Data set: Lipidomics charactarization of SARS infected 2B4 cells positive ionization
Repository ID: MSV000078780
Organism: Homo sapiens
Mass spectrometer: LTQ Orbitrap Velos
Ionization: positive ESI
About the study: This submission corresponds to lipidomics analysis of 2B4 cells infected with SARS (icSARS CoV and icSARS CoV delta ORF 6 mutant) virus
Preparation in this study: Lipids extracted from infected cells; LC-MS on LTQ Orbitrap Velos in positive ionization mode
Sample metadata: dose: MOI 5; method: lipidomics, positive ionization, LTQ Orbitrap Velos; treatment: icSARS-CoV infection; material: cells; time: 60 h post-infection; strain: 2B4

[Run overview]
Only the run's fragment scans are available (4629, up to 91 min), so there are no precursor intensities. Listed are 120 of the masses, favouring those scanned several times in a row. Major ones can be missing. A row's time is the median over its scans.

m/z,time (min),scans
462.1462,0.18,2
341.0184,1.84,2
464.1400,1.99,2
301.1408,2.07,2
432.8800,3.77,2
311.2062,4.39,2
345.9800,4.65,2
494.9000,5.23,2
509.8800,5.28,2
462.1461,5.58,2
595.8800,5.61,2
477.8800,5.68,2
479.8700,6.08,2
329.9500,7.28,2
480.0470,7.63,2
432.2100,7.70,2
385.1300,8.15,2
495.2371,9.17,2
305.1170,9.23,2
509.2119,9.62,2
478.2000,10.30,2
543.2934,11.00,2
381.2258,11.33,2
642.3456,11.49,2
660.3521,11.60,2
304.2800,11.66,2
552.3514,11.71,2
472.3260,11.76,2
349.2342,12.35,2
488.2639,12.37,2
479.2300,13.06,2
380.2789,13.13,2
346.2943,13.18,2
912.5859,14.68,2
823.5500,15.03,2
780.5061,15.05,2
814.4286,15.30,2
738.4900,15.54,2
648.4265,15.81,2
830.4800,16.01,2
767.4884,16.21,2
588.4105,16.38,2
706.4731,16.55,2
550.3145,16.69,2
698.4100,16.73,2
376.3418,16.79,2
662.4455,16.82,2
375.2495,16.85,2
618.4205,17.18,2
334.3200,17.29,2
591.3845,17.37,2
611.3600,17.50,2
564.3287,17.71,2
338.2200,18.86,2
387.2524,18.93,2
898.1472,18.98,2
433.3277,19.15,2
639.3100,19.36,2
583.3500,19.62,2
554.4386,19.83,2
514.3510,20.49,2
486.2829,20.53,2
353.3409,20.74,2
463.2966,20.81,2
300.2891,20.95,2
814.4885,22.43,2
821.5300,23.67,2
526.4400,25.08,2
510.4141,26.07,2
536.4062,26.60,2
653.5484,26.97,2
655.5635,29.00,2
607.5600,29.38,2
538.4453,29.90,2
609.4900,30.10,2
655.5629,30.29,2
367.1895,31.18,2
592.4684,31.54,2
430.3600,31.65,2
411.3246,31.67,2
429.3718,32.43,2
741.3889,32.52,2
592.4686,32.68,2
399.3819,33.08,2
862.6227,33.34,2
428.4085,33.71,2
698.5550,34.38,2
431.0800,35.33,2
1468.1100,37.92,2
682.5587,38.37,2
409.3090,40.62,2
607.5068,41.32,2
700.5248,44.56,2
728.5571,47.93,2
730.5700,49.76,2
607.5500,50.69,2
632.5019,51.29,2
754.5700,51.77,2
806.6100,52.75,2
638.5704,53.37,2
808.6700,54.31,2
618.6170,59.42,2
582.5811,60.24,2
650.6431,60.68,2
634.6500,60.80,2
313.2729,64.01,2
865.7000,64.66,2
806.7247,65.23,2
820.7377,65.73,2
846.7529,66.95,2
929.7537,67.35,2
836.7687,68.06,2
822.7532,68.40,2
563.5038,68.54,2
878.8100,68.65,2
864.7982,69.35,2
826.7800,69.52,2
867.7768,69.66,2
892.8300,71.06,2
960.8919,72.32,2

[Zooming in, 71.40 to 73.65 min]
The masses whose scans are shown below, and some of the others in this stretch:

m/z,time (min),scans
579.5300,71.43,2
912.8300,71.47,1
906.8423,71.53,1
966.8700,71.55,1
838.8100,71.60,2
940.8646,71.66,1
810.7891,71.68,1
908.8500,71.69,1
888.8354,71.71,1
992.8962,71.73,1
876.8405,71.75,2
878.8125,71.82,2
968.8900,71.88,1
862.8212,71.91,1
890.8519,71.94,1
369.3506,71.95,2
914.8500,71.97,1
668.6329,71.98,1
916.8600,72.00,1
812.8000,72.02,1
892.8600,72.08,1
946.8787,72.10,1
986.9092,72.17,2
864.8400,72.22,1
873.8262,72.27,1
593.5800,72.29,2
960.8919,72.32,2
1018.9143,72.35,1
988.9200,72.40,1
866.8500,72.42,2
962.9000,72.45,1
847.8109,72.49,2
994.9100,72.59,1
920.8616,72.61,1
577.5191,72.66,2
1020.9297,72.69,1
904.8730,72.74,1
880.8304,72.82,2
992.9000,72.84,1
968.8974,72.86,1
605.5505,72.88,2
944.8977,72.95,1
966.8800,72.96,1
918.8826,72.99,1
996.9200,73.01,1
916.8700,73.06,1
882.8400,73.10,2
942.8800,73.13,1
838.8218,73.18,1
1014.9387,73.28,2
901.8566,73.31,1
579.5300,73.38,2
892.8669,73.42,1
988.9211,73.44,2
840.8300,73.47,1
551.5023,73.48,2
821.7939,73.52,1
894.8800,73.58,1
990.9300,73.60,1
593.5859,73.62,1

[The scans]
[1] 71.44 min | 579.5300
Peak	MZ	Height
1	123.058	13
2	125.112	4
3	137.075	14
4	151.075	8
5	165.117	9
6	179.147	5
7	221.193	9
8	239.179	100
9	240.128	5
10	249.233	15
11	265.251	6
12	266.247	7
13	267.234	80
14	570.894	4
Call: Composition C37H71O4+; not identified further. A better scan would help confirm this.

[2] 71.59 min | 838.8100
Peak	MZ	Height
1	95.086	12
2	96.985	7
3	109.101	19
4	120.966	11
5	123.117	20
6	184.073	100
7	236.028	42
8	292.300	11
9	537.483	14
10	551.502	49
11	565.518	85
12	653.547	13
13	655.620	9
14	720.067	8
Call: Small ions: 123.117 C9H15+, 109.101 C8H13+, 95.086 C7H11+.

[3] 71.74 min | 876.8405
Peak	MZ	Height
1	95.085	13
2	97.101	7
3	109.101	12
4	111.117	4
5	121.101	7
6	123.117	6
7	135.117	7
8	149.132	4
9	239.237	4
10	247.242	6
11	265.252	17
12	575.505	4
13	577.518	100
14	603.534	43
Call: Small ions: 135.117 C10H15+, 123.117 C9H15+, 121.101 C9H13+, 109.101 C8H13+, 97.101 C7H13+, 95.085 C7H11+.

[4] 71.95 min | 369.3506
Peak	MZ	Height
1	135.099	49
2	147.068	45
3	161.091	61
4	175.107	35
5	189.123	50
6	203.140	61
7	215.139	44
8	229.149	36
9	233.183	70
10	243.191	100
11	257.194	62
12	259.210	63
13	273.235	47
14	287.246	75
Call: Composition C27H45+; not identified further. A better scan would help confirm this. Much of the strong signal is not assigned to this ion.

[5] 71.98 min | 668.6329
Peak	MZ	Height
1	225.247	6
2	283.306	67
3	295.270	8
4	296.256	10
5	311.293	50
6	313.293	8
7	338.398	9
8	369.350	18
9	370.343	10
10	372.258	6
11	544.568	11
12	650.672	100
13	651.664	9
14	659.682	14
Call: Ion formula probably C45H82NO2+. Much of the strong signal is not assigned to this ion.

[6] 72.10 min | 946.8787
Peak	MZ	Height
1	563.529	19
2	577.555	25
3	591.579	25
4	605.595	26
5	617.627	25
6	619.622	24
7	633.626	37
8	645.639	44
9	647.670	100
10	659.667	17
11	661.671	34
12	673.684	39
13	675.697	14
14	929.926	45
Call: Composition C60H116NO6+; not identified further. Likely class: Glycerolipids.
Annotated peaks: 577.555 C38H73O3+ | 647.670 C44H87O2+ | 659.667 C45H87O2+ | 673.684 C46H89O2+

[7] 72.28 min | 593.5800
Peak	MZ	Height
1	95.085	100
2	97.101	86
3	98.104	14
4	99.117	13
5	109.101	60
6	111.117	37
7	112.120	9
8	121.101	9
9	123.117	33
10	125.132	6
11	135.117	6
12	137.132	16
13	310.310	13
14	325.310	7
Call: Small ions: 137.132 C10H17+, 135.117 C10H15+, 125.132 C9H17+, 123.117 C9H15+, 121.101 C9H13+, 111.117 C8H15+, 109.101 C8H13+, 99.117 C7H15+, 97.101 C7H13+, 95.085 C7H11+.

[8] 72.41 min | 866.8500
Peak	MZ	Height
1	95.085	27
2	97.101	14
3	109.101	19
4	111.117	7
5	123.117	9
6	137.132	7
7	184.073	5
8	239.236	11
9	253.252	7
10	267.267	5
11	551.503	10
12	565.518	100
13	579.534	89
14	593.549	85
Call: Ion formula probably C55H112NO5+. A better scan would help confirm this. Much of the strong signal is not assigned to this ion.

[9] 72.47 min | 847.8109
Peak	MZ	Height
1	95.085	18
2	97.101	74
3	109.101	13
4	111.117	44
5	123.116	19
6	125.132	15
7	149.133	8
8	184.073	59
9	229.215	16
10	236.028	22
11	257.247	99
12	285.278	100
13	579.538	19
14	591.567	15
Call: Small ions: 149.133 C11H17+, 125.132 C9H17+, 123.116 C9H15+, 111.117 C8H15+, 109.101 C8H13+, 97.101 C7H13+, 95.085 C7H11+.

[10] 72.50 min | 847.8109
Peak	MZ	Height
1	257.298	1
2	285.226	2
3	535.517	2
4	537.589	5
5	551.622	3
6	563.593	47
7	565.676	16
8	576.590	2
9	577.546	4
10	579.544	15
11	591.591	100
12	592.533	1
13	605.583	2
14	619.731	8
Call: Ion formula probably C55H107O5+. A better scan would help confirm this.

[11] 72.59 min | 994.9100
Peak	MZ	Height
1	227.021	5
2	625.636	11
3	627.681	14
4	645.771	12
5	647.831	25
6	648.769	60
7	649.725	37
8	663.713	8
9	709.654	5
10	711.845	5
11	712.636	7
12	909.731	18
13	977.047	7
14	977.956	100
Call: Ion formula probably C65H120NO5+. This ion alone may not settle the call.

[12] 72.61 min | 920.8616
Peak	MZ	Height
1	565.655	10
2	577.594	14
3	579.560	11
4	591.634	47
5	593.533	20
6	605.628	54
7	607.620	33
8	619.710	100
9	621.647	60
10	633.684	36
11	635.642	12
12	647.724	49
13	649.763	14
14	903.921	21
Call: Ion formula probably C58H114NO6+.

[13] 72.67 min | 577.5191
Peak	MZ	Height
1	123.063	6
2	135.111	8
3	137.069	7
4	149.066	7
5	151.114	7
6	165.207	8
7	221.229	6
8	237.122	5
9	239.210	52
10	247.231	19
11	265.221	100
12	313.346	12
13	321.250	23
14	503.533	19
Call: Composition C37H69O4+; not identified further. A better scan would help confirm this. Much of the strong signal is not assigned to this ion.

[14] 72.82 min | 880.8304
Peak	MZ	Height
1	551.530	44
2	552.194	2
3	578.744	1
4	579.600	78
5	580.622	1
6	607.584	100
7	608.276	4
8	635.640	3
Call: Ion formula probably C55H110NO6+.

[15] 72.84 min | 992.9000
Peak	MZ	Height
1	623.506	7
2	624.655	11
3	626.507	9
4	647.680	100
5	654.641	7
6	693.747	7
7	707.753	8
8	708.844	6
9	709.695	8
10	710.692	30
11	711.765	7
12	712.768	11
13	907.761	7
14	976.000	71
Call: Ion formula probably C65H118NO5+. A better scan would help confirm this.

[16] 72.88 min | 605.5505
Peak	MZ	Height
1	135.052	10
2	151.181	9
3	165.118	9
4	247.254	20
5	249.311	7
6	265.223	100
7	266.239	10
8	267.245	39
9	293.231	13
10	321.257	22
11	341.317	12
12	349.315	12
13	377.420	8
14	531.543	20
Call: Ion formula probably C39H73O4+. A better scan would help confirm this.

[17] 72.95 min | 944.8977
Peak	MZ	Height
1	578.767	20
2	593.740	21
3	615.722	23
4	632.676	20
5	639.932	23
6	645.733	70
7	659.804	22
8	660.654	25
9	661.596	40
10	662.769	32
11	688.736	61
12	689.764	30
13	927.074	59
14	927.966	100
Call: Ion formula probably C61H118NO5+. A better scan would help confirm this.

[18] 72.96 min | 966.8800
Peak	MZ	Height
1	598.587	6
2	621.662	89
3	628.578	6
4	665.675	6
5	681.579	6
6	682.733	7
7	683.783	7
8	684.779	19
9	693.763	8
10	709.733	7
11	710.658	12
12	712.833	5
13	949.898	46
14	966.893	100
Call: Ion formula probably C61H117NNaO5+. This ion alone may not settle the call.

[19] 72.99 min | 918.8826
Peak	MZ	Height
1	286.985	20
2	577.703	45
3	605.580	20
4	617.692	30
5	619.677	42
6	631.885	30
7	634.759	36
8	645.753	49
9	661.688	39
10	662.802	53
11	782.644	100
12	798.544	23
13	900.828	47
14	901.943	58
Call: Ion formula probably C59H116NO5+. A better scan would help confirm this.

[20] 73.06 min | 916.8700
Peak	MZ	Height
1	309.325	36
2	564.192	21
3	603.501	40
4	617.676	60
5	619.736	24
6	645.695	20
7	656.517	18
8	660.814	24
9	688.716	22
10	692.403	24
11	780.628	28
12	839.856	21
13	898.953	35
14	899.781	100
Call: Ion formula probably C59H114NO5+. A better scan would help confirm this. Much of the strong signal is not assigned to this ion.

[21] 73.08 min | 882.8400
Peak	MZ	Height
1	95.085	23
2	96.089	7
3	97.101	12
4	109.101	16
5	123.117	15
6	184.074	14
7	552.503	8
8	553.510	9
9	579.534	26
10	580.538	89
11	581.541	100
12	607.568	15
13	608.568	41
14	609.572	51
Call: Small ions: 123.117 C9H15+, 109.101 C8H13+, 97.101 C7H13+, 95.085 C7H11+.

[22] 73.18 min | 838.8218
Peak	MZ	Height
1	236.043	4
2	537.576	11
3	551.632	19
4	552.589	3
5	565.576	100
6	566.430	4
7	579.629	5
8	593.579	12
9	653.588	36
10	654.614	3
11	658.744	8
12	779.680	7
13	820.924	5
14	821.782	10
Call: Ion formula probably C53H108NO5+. A better scan would help confirm this.

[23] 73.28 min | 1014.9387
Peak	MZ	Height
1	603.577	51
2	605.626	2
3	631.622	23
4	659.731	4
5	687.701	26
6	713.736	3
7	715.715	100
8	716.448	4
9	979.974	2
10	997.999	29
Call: Ion formula probably C65H124NO6+. A better scan would help confirm this.

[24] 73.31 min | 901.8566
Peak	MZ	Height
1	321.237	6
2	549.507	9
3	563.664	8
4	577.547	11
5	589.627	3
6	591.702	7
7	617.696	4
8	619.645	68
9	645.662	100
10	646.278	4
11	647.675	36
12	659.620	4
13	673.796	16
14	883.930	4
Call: Ion formula probably C59H113O5+. A better scan would help confirm this. Much of the strong signal is not assigned to this ion.

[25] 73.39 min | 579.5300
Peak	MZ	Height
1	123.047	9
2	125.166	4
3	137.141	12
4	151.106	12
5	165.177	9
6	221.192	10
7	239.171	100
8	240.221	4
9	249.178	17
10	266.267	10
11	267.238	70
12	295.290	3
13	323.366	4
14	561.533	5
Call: Composition C37H71O4+; not identified further. A better scan would help confirm this.

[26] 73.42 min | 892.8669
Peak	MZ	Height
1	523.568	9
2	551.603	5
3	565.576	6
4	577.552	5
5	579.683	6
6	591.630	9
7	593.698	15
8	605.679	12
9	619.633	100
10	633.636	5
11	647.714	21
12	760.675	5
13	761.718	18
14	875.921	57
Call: Ion formula probably C57H114NO5+.

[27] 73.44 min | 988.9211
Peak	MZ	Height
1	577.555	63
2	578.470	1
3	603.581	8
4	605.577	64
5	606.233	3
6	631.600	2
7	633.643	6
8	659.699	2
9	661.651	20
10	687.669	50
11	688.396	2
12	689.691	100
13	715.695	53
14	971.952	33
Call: Ion formula probably C63H122NO6+. A better scan would help confirm this.

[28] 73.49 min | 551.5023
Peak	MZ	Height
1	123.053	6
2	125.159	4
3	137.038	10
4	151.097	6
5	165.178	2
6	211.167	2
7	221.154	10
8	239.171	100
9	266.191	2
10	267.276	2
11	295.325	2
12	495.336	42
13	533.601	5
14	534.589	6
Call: Composition C35H67O4+; not identified further. A better scan would help confirm this.

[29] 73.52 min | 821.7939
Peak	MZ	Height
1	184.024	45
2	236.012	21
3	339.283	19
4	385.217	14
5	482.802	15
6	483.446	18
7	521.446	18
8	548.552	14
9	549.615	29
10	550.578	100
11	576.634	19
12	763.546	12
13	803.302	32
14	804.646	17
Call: Ion formula probably C53H105O5+. This ion alone may not settle the call. Much of the strong signal is not assigned to this ion.

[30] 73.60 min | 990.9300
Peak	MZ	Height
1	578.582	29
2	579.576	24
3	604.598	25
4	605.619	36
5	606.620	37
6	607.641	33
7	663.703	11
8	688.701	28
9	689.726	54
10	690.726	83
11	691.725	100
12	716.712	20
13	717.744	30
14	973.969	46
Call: Ion formula probably C63H122NO6+. What was isolated is the M+2 isotope of that ion.

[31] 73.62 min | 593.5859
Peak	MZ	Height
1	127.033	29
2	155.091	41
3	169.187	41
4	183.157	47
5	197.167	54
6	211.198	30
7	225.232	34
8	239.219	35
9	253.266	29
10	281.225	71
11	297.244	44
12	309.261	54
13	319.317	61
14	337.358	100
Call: Ion formula probably C39H77O3+. A better scan would help confirm this. Much of the strong signal is not assigned to this ion.

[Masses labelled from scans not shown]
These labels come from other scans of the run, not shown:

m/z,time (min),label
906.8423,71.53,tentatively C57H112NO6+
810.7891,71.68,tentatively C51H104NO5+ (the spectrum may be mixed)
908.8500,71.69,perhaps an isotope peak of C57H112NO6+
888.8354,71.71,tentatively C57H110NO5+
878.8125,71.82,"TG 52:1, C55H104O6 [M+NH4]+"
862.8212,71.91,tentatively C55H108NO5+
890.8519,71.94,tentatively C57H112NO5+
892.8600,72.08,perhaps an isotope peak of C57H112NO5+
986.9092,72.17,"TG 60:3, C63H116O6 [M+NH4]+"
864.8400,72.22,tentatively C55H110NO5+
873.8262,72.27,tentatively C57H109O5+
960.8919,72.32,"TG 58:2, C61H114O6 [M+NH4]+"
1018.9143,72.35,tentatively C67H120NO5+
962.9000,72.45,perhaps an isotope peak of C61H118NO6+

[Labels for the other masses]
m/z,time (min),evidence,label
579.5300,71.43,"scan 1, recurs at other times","probably C37H71O4+ (perhaps background, or a peak's tail)"
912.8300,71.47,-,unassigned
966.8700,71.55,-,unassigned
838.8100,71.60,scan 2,unassigned
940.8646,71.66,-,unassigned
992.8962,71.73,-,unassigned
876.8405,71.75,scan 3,unassigned
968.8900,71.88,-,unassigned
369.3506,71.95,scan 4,probably C27H45+ (the spectrum may be mixed)
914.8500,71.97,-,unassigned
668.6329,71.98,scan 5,tentatively C45H82NO2+ (the spectrum may be mixed)
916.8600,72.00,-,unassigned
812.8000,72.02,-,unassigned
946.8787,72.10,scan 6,C60H116NO6+
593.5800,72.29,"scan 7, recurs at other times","unassigned (perhaps background, or a peak's tail)"
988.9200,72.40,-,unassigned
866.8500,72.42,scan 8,tentatively C55H112NO5+ (the spectrum may be mixed)
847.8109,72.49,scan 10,tentatively C55H107O5+
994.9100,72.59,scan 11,tentatively C65H120NO5+
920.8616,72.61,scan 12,tentatively C58H114NO6+
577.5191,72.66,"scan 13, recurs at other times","probably C37H69O4+ (the spectrum may be mixed) (perhaps background, or a peak's tail)"
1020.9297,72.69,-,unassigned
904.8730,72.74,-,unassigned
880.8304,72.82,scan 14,tentatively C55H110NO6+
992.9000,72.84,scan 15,tentatively C65H118NO5+
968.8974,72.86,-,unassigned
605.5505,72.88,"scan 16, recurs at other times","tentatively C39H73O4+ (perhaps background, or a peak's tail)"
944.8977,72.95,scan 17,tentatively C61H118NO5+
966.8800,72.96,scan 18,tentatively C61H117NNaO5+
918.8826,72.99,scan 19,tentatively C59H116NO5+
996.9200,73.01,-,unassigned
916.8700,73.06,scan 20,tentatively C59H114NO5+ (the spectrum may be mixed)
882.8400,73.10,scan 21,unassigned
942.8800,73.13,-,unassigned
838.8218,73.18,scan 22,tentatively C53H108NO5+
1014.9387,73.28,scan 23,tentatively C65H124NO6+
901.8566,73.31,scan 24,tentatively C59H113O5+ (the spectrum may be mixed)
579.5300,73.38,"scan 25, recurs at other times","probably C37H71O4+ (perhaps background, or a peak's tail)"
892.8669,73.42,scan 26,tentatively C57H114NO5+
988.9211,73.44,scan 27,tentatively C63H122NO6+
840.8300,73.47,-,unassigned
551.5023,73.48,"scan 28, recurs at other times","probably C35H67O4+ (perhaps background, or a peak's tail)"
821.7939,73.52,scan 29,tentatively C53H105O5+ (the spectrum may be mixed)
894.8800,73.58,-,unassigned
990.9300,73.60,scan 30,perhaps an isotope peak of C63H122NO6+
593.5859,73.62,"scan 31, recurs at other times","tentatively C39H77O3+ (the spectrum may be mixed) (perhaps background, or a peak's tail)"